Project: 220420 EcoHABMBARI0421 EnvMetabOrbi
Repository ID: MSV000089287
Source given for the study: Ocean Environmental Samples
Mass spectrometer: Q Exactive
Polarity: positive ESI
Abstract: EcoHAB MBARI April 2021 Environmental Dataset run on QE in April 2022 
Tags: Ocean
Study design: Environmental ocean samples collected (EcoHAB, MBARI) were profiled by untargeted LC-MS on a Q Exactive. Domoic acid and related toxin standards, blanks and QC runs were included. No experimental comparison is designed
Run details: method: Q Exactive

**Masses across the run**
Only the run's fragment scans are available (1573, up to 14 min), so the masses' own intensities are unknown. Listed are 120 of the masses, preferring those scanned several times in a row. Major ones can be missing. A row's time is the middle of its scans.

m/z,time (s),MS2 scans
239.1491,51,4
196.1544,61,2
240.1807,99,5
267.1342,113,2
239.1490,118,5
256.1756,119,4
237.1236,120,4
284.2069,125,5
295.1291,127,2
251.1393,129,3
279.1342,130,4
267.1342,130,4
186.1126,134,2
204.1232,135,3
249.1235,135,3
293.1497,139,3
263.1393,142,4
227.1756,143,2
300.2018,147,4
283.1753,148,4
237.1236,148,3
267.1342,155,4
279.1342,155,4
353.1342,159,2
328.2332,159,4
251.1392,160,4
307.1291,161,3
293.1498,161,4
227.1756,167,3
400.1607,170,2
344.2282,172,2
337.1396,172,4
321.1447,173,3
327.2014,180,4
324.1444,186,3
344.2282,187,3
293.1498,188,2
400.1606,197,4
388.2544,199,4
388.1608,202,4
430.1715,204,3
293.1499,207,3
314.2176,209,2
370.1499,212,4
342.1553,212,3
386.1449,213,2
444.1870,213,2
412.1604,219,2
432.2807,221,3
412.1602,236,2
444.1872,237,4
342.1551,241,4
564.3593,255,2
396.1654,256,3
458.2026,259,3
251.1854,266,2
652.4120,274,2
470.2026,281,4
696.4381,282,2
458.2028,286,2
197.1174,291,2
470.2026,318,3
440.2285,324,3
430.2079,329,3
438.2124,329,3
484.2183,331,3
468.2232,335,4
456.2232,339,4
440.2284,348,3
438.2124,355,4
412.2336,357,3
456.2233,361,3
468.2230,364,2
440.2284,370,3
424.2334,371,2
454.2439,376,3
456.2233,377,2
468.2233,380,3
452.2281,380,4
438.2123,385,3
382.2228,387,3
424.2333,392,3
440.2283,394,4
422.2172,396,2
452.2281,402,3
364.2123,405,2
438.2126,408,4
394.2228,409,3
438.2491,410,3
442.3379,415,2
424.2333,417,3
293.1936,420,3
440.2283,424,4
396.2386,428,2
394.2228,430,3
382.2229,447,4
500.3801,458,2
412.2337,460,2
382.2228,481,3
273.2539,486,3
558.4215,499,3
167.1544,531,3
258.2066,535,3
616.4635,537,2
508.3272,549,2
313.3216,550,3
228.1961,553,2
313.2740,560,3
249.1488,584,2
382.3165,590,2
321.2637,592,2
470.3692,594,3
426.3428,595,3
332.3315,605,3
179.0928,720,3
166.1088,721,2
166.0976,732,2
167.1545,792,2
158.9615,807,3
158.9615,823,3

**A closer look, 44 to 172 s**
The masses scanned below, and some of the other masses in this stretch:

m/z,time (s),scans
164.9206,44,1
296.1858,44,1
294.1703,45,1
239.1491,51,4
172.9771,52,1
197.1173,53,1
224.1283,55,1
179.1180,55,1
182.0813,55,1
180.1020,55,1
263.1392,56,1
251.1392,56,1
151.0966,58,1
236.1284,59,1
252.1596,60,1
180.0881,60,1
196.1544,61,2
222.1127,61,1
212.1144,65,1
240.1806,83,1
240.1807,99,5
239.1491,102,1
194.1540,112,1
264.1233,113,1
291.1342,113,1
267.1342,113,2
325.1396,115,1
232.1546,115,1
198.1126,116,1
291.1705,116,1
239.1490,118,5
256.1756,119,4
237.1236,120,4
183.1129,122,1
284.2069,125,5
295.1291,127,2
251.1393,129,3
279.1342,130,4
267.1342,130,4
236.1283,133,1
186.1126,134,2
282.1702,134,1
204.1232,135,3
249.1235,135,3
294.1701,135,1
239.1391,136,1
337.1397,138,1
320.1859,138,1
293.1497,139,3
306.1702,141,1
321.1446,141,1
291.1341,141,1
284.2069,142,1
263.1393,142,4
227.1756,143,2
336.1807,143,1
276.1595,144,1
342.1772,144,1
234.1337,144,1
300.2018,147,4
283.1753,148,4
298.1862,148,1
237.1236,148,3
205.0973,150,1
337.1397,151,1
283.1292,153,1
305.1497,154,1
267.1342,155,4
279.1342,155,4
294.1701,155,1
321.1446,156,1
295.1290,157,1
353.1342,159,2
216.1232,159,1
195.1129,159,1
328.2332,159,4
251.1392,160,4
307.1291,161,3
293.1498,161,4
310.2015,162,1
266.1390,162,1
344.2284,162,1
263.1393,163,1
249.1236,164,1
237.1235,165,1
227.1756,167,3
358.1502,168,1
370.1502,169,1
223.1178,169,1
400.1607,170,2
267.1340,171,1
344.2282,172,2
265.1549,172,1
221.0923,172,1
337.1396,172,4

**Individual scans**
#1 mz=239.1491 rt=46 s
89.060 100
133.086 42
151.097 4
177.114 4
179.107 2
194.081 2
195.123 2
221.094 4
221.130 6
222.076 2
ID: [M+H]+ of C10H22O6; probably pentaethylene glycol, OCCOCCOCCOCCOCCO or a near isomer.
Peaks: 133.086 C6H13O3+; 89.060 C4H9O2+
Ranked candidates for C10H22O6 [M+H]+: pentaethylene glycol, OCCOCCOCCOCCOCCO: 41%; not listed: 59%

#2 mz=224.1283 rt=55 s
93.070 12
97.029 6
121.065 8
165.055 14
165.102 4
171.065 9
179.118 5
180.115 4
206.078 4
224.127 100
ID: Composition C12H18NO3+; not identified further.
Peaks: 224.127 C12H18NO3+ precursor; 180.115 C11H16O2+•; 165.055 C9H9O3+ loss of C3H9N; 121.065 C8H9O+; 97.029 C5H5O2+; 93.070 C7H9+

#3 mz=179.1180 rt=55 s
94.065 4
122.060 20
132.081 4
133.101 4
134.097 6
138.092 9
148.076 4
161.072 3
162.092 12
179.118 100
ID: Composition C10H15N2O+; not identified further.
Peaks: 179.118 C10H15N2O+ precursor; 162.092 C10H12NO+ loss of NH3; 148.076 C9H10NO+ loss of CH5N; 138.092 C8H12NO+ loss of C2H3N; 134.097 C9H12N+ loss of CH3NO; 132.081 C9H10N+ loss of CH5NO; 122.060 C7H8NO+ loss of C3H7N; 94.065 C6H8N+ loss of C4H7NO

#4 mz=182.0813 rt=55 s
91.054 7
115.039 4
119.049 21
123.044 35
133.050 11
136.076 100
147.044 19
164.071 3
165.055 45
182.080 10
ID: Level 2: Tyrosine | C9H11NO3 | [M+H]+ | NC(Cc1ccc(O)cc1)C(=O)O.
Peaks: 182.080 C9H12NO3+ precursor; 165.055 C9H9O3+ loss of NH3; 147.044 C9H7O2+ loss of H2O + NH3; 136.076 C8H10NO+ loss of CH2O2; 123.044 C7H7O2+ loss of C2H5NO; 119.049 C8H7O+ loss of CH5NO2; 91.054 C7H7+ loss of C2H5NO3

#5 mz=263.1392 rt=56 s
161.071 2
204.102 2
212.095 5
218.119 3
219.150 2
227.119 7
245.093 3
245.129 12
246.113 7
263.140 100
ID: Composition C14H19N2O3+; not identified further.
Peaks: 263.140 C14H19N2O3+ precursor; 246.113 C14H16NO3+ loss of NH3; 245.129 C14H17N2O2+ loss of H2O; 227.119 C14H15N2O+ loss of 2 H2O; 218.119 C13H16NO2+ loss of CH3NO; 212.095 C13H12N2O+•; 204.102 C12H14NO2+ loss of C2H5NO; 161.071 C9H9N2O+

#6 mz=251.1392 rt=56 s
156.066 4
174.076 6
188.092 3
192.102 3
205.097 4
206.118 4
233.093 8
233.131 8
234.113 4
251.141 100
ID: Tentative composition C13H19N2O3+.
Peaks: 251.141 C13H19N2O3+ precursor; 234.113 C13H16NO3+ loss of NH3; 206.118 C12H16NO2+ loss of CH3NO; 205.097 C11H13N2O2+ loss of C2H6O; 192.102 C11H14NO2+ loss of C2H5NO; 156.066 C7H10NO3+ loss of C6H9N

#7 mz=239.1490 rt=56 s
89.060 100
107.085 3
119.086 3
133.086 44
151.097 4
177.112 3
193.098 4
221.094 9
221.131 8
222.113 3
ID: Candidate ion formulas, none certain: C10H23O6+, score 0.65. If right, neutral C10H22O6, [M+H]+. Assuming C10H23O6+: fragment formulas: 151.097 C6H15O4+, 133.086 C6H13O3+, 89.060 C4H9O2+.

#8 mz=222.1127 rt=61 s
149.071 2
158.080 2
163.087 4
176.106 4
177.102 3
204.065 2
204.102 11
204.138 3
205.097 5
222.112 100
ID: Composition C12H16NO3+; not identified further.
Peaks: 222.112 C12H16NO3+ precursor; 204.102 C12H14NO2+ loss of H2O; 176.106 C11H14NO+ loss of CH2O2

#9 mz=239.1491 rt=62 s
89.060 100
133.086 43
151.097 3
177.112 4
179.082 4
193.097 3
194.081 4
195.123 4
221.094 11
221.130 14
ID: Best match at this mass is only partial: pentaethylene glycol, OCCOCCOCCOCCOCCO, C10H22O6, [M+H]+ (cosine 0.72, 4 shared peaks). Candidate ion formulas, none certain: C10H23O6+, score 0.64. If right, neutral C10H22O6, [M+H]+. Assuming C10H23O6+: assigned product ions: 133.086 C6H13O3+, 89.060 C4H9O2+.

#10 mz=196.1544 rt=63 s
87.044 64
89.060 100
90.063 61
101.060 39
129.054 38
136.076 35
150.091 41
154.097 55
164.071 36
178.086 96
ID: Tentative composition C8H22NO4+.

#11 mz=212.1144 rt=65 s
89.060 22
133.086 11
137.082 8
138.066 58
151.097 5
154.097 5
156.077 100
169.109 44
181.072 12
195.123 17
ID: Likely formula C8H13N5O2 ([M+H]+, ion C8H14N5O2+).
Peaks: 181.072 C7H9N4O2+ loss of CH5N; 169.109 C7H13N4O+ loss of HNCO; 156.077 C6H10N3O2+ loss of C2H4N2; 154.097 C7H12N3O+ loss of CH2N2O; 151.097 C7H11N4+ loss of CH3NO2; 138.066 C6H8N3O+ loss of C2H6N2O; 137.082 C6H9N4+ loss of C2H5NO2

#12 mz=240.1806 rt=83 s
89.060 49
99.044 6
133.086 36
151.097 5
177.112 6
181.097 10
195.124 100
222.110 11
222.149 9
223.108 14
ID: Likely formula C10H22O5 ([M+NH4]+, ion C10H26NO5+).
Peaks: 195.124 C8H19O5+ loss of C2H7N; 177.112 C8H17O4+; 151.097 C6H15O4+ loss of C4H11NO; 99.044 C5H7O2+; 89.060 C4H9O2+
Ranked candidates for C10H22O5 [M+NH4]+: 3,6,9,12-Tetraoxatetradecan-1-ol, CCOCCOCCOCCOCCO: 43%; not listed: 57%

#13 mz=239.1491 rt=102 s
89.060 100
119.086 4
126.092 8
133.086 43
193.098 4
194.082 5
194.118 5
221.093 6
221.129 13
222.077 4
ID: Candidate ion formulas, none certain: C10H23O6+, score 0.32. By mass alone: 133.086 C6H13O3+, 126.092 C7H12NO+, 89.060 C4H9O2+. Possible markers: 133.086 (polyethylene glycol unit), 89.060 (polyethylene glycol unit).

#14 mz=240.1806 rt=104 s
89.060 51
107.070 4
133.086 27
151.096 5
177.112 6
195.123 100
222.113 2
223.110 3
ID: Likely 3,6,9,12-Tetraoxatetradecan-1-ol, CCOCCOCCOCCOCCO (C10H22O5, [M+NH4]+).
Peaks: 195.123 C8H19O5+ loss of C2H7N; 177.112 C8H17O4+; 151.096 C6H15O4+ (*OCCOCCOCCO); 107.070 C4H11O3+ (*OCCOCCO); 89.060 C4H9O2+
Ranked candidates for C10H22O5 [M+NH4]+: 3,6,9,12-Tetraoxatetradecan-1-ol, CCOCCOCCOCCOCCO: 73%; not listed: 27%

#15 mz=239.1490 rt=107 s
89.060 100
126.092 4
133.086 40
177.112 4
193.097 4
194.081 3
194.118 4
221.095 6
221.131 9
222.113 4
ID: Candidate ion formulas, none certain: C10H23O6+, score 0.61. If right, neutral C10H22O6, [M+H]+. Assuming C10H23O6+: assigned product ions: 133.086 C6H13O3+, 89.060 C4H9O2+.

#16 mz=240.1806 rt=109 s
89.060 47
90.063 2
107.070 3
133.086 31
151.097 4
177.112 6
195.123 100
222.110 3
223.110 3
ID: Likely 3,6,9,12-Tetraoxatetradecan-1-ol, CCOCCOCCOCCOCCO (C10H22O5, [M+NH4]+). Likely class: Organooxygen compounds.
Peaks: 195.123 C8H19O5+ loss of C2H7N; 177.112 C8H17O4+; 151.097 C6H15O4+ (*OCCOCCOCCO); 89.060 C4H9O2+
Ranked candidates for C10H22O5 [M+NH4]+: 3,6,9,12-Tetraoxatetradecan-1-ol, CCOCCOCCOCCOCCO: 72%; not listed: 28%

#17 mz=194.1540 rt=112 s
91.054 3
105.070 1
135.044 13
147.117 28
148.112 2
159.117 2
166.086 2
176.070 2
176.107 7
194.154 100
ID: Composition C12H20NO+; not identified further.
Peaks: 194.154 C12H20NO+ precursor; 159.117 C12H15+ loss of H2O + NH3; 148.112 C10H14N+ loss of C2H6O; 147.117 C11H15+ loss of CH5NO; 105.070 C8H9+ loss of C4H11NO; 91.054 C7H7+

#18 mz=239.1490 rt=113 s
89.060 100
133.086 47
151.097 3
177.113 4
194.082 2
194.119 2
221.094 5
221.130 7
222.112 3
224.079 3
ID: [M+H]+ of C10H22O6; probably pentaethylene glycol, OCCOCCOCCOCCOCCO or a near isomer.
Peaks: 133.086 C6H13O3+; 89.060 C4H9O2+
Ranked candidates for C10H22O6 [M+H]+: pentaethylene glycol, OCCOCCOCCOCCOCCO: 47%; not listed: 53%

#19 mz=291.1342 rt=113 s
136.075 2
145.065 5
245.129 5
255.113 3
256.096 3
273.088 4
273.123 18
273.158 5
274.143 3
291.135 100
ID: Composition C15H19N2O4+; not identified further.
Peaks: 291.135 C15H19N2O4+ precursor; 273.123 C15H17N2O3+ loss of H2O; 256.096 C15H14NO3+ loss of H2O + NH3; 255.113 C15H15N2O2+ loss of 2 H2O; 245.129 C14H17N2O2+ loss of CH2O2; 145.065 C10H9O+; 136.075 C8H10NO+

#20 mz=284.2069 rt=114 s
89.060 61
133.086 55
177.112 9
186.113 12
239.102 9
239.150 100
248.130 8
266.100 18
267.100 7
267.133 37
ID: Likely formula C12H26O6 ([M+NH4]+, ion C12H30NO6+).

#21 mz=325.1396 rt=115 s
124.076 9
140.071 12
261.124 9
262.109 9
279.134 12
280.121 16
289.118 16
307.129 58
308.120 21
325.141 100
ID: Likely formula C15H20N2O6 ([M+H]+, ion C15H21N2O6+).
Peaks: 325.141 C15H21N2O6+ precursor; 307.129 C15H19N2O5+ loss of H2O; 289.118 C15H17N2O4+ loss of 2 H2O; 279.134 C14H19N2O4+ loss of CH2O2; 261.124 C14H17N2O3+ loss of CH2O2 + H2O; 140.071 C7H10NO2+; 124.076 C7H10NO+

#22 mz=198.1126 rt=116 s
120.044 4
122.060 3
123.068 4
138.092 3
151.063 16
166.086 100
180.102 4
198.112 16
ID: Likely formula C10H15NO3 ([M+H]+, ion C10H16NO3+).
Peaks: 198.112 C10H16NO3+ precursor; 180.102 C10H14NO2+ loss of H2O; 166.086 C9H12NO2+ loss of CH4O; 151.063 C8H9NO2+•

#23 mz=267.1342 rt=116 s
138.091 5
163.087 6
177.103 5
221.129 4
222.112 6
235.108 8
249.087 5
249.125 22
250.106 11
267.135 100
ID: Likely formula C13H18N2O4 ([M+H]+, ion C13H19N2O4+).
Peaks: 267.135 C13H19N2O4+ precursor; 249.125 C13H17N2O3+ loss of H2O; 235.108 C12H15N2O3+ loss of CH4O; 222.112 C12H16NO3+ loss of CH3NO; 221.129 C12H17N2O2+ loss of CH2O2; 177.103 C10H13N2O+ loss of C3H6O3; 163.087 C9H11N2O+; 138.091 C8H12NO+

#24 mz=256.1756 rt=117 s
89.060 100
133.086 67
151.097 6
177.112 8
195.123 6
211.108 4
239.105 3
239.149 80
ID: Elutes with scan 18, and the two masses fit one molecule, C10H22O6, as [M+H]+ there and [M+NH4]+ here. [M+NH4]+ of C10H22O6: pentaethylene glycol, OCCOCCOCCOCCOCCO.
Peaks: 239.149 C10H23O6+ loss of NH3; 195.123 C8H19O5+ (*OCCOCCOCCOCCO); 177.112 C8H17O4+ (*CCOCCOCCOCCO); 151.097 C6H15O4+ (*OCCOCCOCCO); 133.086 C6H13O3+ (*CCOCCOCCO); 89.060 C4H9O2+ (*CCOCCO)
Ranked candidates for C10H22O6 [M+NH4]+: pentaethylene glycol, OCCOCCOCCOCCOCCO: 91%; not listed: 9%

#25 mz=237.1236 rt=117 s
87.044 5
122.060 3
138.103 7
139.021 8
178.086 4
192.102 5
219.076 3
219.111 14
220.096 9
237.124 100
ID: Composition C12H17N2O3+; not identified further.
Peaks: 237.124 C12H17N2O3+ precursor; 220.096 C12H14NO3+ loss of NH3; 192.102 C11H14NO2+ loss of CH3NO; 178.086 C10H12NO2+ loss of C2H5NO; 122.060 C7H8NO+; 87.044 C4H7O2+

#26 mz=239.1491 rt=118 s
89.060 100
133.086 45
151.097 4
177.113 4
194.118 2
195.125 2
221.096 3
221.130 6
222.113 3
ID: [M+H]+ of C10H22O6; probably pentaethylene glycol, OCCOCCOCCOCCOCCO or a near isomer. Likely class: Organooxygen compounds.
Peaks: 177.113 C8H17O4+ loss of C2H6O2; 151.097 C6H15O4+ loss of C4H8O2; 133.086 C6H13O3+; 89.060 C4H9O2+
Ranked candidates for C10H22O6 [M+H]+: pentaethylene glycol, OCCOCCOCCOCCOCCO: 48%; not listed: 52%

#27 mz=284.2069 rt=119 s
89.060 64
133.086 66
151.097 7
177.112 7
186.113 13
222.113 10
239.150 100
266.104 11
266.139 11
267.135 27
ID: Likely formula C12H26O6 ([M+NH4]+, ion C12H30NO6+). Likely class: Organooxygen compounds.
Peaks: 239.150 C10H23O6+ loss of C2H7N; 186.113 C9H16NO3+; 151.097 C6H15O4+; 133.086 C6H13O3+; 89.060 C4H9O2+
Ranked candidates for C12H26O6 [M+NH4]+: 3,6,9,12,15-Pentaoxaheptadecan-1-ol, CCOCCOCCOCCOCCOCCO: 41%; not listed: 59%

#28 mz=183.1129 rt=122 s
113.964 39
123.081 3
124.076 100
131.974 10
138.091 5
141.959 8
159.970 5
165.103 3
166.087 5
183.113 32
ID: Tentative composition C9H15N2O2+.
Peaks: 183.113 C9H15N2O2+ precursor; 166.087 C9H12NO2+ loss of NH3; 138.091 C8H12NO+ loss of CH3NO; 124.076 C7H10NO+ loss of C2H5NO

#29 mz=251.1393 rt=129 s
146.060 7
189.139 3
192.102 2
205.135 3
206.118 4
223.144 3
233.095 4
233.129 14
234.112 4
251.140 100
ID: Composition C13H19N2O3+; not identified further.
Peaks: 251.140 C13H19N2O3+ precursor; 233.129 C13H17N2O2+ loss of H2O; 223.144 C12H19N2O2+ loss of CO; 206.118 C12H16NO2+ loss of CH3NO; 192.102 C11H14NO2+ loss of C2H5NO; 189.139 C12H17N2+ loss of CH2O3; 146.060 C9H8NO+

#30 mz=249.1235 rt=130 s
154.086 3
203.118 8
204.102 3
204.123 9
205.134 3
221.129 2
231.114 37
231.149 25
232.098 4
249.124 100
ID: Tentative composition C13H17N2O3+.
Peaks: 249.124 C13H17N2O3+ precursor; 232.098 C13H14NO3+ loss of NH3; 231.114 C13H15N2O2+ loss of H2O; 221.129 C12H17N2O2+ loss of CO; 205.134 C12H17N2O+ loss of CO2; 204.102 C12H14NO2+ loss of CH3NO; 203.118 C12H15N2O+ loss of CH2O2; 154.086 C8H12NO2+ loss of C5H5NO

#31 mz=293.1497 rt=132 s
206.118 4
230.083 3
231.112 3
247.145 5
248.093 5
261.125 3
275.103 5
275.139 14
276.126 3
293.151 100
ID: Likely formula C15H20N2O4 ([M+H]+, ion C15H21N2O4+).
Peaks: 293.151 C15H21N2O4+ precursor; 275.139 C15H19N2O3+ loss of H2O; 247.145 C14H19N2O2+ loss of CH2O2; 231.112 C13H15N2O2+ loss of C2H6O2; 206.118 C12H16NO2+ loss of C3H5NO2
Ranked candidates for C15H20N2O4 [M+H]+: Epiderstatin, CC1CC(C)C(O)=NC1=CC(=O)CC1CC(=O)N=C(O)C1: 47%; CC1CC(C)C(O)=C(C(=N)CC2CC(=O)NC(=O)C2)C1=O: 6%; CC12C(=O)N3CCCN4C(=O)C1(C)C1(C)C4(O)OC3C21C: 4%; CC1(C)CC(=O)C(C(=N)CC2CC(=O)NC(=O)C2)C(=O)C1: 4%; Cc1ccc(C2=[N+]([O-])C3(CCCCC3=O)N(O)C2(C)C)o1: 3%; not listed: 36%

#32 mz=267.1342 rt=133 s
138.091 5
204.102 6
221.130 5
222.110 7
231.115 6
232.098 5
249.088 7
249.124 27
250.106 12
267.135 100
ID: Likely formula C13H18N2O4 ([M+H]+, ion C13H19N2O4+).
Peaks: 267.135 C13H19N2O4+ precursor; 249.124 C13H17N2O3+ loss of H2O; 232.098 C13H14NO3+ loss of H2O + NH3; 204.102 C12H14NO2+ loss of CH5NO2; 138.091 C8H12NO+

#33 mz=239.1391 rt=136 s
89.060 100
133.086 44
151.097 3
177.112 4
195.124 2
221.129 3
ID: Likely formula C12H18N2O3 ([M+H]+, ion C12H19N2O3+).
Ranked candidates for C12H18N2O3 [M+H]+: Secobarbital, C=CCC1(C(C)CCC)C(O)=NC(=O)N=C1O: 15%; not listed: 85%

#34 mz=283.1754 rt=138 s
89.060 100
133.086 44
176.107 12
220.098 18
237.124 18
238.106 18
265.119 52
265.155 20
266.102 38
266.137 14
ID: By mass alone: 133.086 C6H13O3+, 89.060 C4H9O2+. Possible markers: 133.086 (polyethylene glycol unit), 89.060 (polyethylene glycol unit).

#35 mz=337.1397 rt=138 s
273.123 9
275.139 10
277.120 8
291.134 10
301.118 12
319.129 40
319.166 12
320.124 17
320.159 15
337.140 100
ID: Likely formula C16H20N2O6 ([M+H]+, ion C16H21N2O6+).
Peaks: 337.140 C16H21N2O6+ precursor; 319.129 C16H19N2O5+ loss of H2O; 301.118 C16H17N2O4+ loss of 2 H2O; 291.134 C15H19N2O4+ loss of CH2O2; 277.120 C14H17N2O4+ loss of C2H4O2; 275.139 C15H19N2O3+ loss of CH2O3

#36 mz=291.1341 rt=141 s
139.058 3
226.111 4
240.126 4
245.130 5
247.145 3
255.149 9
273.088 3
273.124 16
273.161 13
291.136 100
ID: Tentative composition C15H19N2O4+.
Peaks: 291.136 C15H19N2O4+ precursor; 273.124 C15H17N2O3+ loss of H2O; 247.145 C14H19N2O2+ loss of CO2; 245.130 C14H17N2O2+ loss of CH2O2; 226.111 C14H14N2O+•

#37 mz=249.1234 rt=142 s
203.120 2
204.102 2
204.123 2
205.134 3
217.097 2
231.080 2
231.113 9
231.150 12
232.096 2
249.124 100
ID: Comes out with scan 32, and the two masses fit one molecule, C13H18N2O4, as [M+H]+ there and [M+H-H2O]+ here. So this ion is probably C13H17N2O3+.
Peaks: 249.124 C13H17N2O3+ precursor; 232.096 C13H14NO3+ loss of NH3; 231.113 C13H15N2O2+ loss of H2O; 217.097 C12H13N2O2+ loss of CH4O; 205.134 C12H17N2O+ loss of CO2; 204.102 C12H14NO2+ loss of CH3NO

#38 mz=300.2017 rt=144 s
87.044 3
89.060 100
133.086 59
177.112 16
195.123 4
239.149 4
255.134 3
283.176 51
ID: [M+NH4]+ of C12H26O7: Hexaethylene glycol, OCCOCCOCCOCCOCCOCCO.
Peaks: 283.176 C12H27O7+ loss of NH3; 133.086 C6H13O3+ (*CCOCCOCCO); 89.060 C4H9O2+ (*CCOCCO)
Ranked candidates for C12H26O7 [M+NH4]+: Hexaethylene glycol, OCCOCCOCCOCCOCCOCCO: 95%; not listed: 5%

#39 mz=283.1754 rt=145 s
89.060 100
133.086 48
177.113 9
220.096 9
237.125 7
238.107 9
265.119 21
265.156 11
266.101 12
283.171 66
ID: Appears at about the same time as scan 38, and together they fit one molecule, C12H26O7, as [M+NH4]+ there and [M+H]+ here. Without that clue: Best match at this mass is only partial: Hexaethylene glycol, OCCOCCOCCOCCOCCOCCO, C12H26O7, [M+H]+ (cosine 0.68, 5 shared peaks). Candidate ion formulas, none certain: C12H27O7+, score 0.22. By mass alone: 133.086 C6H13O3+, 89.060 C4H9O2+. Possible markers: 133.086 (polyethylene glycol unit), 89.060 (polyethylene glycol unit).

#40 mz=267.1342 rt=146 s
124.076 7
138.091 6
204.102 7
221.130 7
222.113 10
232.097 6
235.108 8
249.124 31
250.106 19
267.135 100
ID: Likely formula C13H18N2O4 ([M+H]+, ion C13H19N2O4+).
Peaks: 267.135 C13H19N2O4+ precursor; 249.124 C13H17N2O3+ loss of H2O; 235.108 C12H15N2O3+ loss of CH4O; 232.097 C13H14NO3+ loss of H2O + NH3; 222.113 C12H16NO3+ loss of CH3NO; 221.130 C12H17N2O2+ loss of CH2O2; 204.102 C12H14NO2+ loss of CH5NO2; 138.091 C8H12NO+; 124.076 C7H10NO+

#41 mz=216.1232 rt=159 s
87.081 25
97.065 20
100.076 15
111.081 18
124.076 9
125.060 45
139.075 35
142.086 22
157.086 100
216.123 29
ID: Composition C10H18NO4+; not identified further.
Peaks: 216.123 C10H18NO4+ precursor; 157.086 C8H13O3+ loss of C2H5NO; 142.086 C7H12NO2+ loss of C3H6O2; 139.075 C8H11O2+ loss of C2H7NO2; 125.060 C7H9O2+ loss of C3H9NO2; 124.076 C7H10NO+ loss of C3H8O3; 111.081 C7H11O+; 100.076 C5H10NO+; 97.065 C6H9O+; 87.081 C5H11O+

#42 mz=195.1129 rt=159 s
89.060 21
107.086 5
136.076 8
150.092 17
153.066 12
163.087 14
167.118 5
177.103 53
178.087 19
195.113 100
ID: Composition C10H15N2O2+; not identified further.
Peaks: 195.113 C10H15N2O2+ precursor; 178.087 C10H12NO2+ loss of NH3; 177.103 C10H13N2O+ loss of H2O; 167.118 C9H15N2O+ loss of CO; 163.087 C9H11N2O+ loss of CH4O; 153.066 C7H9N2O2+ loss of C3H6; 150.092 C9H12NO+ loss of CH3NO; 136.076 C8H10NO+ loss of C2H5NO; 107.086 C8H11+ loss of C2H4N2O2

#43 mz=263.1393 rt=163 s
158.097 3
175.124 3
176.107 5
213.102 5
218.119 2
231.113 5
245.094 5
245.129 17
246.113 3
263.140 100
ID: Composition C14H19N2O3+; not identified further.
Peaks: 263.140 C14H19N2O3+ precursor; 246.113 C14H16NO3+ loss of NH3; 245.129 C14H17N2O2+ loss of H2O; 231.113 C13H15N2O2+ loss of CH4O; 218.119 C13H16NO2+ loss of CH3NO; 213.102 C13H13N2O+; 176.107 C11H14NO+ loss of C3H5NO2; 175.124 C11H15N2+ loss of C3H4O3; 158.097 C11H12N+

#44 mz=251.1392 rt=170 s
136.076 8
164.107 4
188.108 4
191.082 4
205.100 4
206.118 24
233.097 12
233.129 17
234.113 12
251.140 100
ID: Composition C13H19N2O3+; not identified further.
Peaks: 251.140 C13H19N2O3+ precursor; 234.113 C13H16NO3+ loss of NH3; 233.129 C13H17N2O2+ loss of H2O; 206.118 C12H16NO2+ loss of CH3NO; 191.082 C10H11N2O2+ loss of C3H8O; 188.108 C12H14NO+ loss of CH5NO2; 164.107 C10H14NO+ loss of C3H5NO2; 136.076 C8H10NO+

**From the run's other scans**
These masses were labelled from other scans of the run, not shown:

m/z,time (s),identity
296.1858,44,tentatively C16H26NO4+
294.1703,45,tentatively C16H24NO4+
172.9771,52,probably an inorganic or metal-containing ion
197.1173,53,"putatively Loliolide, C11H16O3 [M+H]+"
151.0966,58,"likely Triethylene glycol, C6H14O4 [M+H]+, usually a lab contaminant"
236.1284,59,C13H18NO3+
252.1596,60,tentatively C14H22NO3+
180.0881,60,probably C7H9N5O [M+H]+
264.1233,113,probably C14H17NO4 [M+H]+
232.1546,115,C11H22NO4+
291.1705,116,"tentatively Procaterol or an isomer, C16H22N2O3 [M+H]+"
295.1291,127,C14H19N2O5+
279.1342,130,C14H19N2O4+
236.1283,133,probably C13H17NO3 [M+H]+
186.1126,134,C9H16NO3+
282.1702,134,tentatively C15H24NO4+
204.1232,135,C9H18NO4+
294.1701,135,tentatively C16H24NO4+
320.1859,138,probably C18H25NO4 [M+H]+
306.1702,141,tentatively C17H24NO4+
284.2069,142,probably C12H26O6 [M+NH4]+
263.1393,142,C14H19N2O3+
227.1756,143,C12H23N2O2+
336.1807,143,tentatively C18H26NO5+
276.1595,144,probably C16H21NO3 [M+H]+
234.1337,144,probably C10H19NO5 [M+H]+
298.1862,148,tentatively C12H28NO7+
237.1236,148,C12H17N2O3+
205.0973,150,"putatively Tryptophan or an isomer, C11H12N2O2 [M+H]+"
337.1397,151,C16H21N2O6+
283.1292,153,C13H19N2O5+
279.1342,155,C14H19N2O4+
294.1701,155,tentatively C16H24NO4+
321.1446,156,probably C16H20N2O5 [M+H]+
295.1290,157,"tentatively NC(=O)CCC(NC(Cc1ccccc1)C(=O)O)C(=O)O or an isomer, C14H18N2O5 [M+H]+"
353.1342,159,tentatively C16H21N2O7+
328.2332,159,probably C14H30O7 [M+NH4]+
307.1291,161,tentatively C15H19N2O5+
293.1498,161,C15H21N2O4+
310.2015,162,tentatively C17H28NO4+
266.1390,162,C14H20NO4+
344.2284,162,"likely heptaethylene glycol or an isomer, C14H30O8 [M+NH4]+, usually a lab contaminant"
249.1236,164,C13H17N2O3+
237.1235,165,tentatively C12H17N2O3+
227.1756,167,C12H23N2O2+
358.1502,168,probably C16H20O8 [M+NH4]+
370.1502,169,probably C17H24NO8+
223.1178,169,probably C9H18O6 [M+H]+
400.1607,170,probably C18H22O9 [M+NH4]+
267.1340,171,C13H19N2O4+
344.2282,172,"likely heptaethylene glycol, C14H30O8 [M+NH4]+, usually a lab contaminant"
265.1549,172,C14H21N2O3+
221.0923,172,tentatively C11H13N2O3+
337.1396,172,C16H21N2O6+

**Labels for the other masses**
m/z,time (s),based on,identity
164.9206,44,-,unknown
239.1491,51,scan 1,"likely pentaethylene glycol or an isomer, C10H22O6 [M+H]+, usually a lab contaminant"
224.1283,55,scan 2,C12H18NO3+
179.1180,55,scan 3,C10H15N2O+
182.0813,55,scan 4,"putatively Tyrosine, C9H11NO3 [M+H]+"
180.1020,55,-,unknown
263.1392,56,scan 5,C14H19N2O3+
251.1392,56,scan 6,tentatively C13H19N2O3+
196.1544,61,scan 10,tentatively C8H22NO4+
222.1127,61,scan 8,C12H16NO3+
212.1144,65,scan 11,probably C8H13N5O2 [M+H]+
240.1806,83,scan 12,probably C10H22O5 [M+NH4]+
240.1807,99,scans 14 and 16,"likely 3,6,9,12-Tetraoxatetradecan-1-ol, C10H22O5 [M+NH4]+, usually a lab contaminant"
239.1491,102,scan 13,unknown
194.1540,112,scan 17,C12H20NO+
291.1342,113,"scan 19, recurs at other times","C15H19N2O4+ (perhaps background, or a peak's tail)"
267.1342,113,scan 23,probably C13H18N2O4 [M+H]+
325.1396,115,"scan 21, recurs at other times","probably C15H20N2O6 [M+H]+ (perhaps background, or a peak's tail)"
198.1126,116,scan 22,probably C10H15NO3 [M+H]+
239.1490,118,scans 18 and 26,"likely pentaethylene glycol or an isomer, C10H22O6 [M+H]+, usually a lab contaminant"
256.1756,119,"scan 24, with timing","probably [M+NH4]+ of the molecule that gives 239.1490 (likely pentaethylene glycol or an isomer), usually a lab contaminant"
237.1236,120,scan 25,C12H17N2O3+
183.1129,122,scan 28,tentatively C9H15N2O2+
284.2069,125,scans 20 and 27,probably C12H26O6 [M+NH4]+
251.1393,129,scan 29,C13H19N2O3+
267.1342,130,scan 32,probably C13H18N2O4 [M+H]+
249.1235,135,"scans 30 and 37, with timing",probably [M+H-H2O]+ of the molecule that gives 267.1342 (C13H18N2O4)
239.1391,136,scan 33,probably C12H18N2O3 [M+H]+
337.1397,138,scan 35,probably C16H20N2O6 [M+H]+
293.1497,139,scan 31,probably C15H20N2O4 [M+H]+
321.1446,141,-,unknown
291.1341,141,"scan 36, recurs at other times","tentatively C15H19N2O4+ (perhaps background, or a peak's tail)"
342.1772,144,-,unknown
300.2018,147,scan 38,"Hexaethylene glycol, C12H26O7 [M+NH4]+, usually a lab contaminant"
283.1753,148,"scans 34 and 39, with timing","probably [M+H]+ of the molecule that gives 300.2018 (Hexaethylene glycol), usually a lab contaminant"
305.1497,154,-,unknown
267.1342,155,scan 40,probably C13H18N2O4 [M+H]+
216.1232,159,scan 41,C10H18NO4+
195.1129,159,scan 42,C10H15N2O2+
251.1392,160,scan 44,C13H19N2O3+
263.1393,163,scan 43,C14H19N2O3+

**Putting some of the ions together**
- At 118 s, 2 masses probably come from one molecule, likely pentaethylene glycol or an isomer (C10H22O6), usually a lab contaminant: 239.1490 [M+H]+ and 256.1756 [M+NH4]+.
- At 130 s, 2 masses probably come from one molecule, C13H18N2O4: 267.1342 [M+H]+ and 249.1235 [M+H-H2O]+.
- At 147 s, 2 masses probably come from one molecule, Hexaethylene glycol (C12H26O7), usually a lab contaminant: 300.2018 [M+NH4]+ and 283.1753 [M+H]+.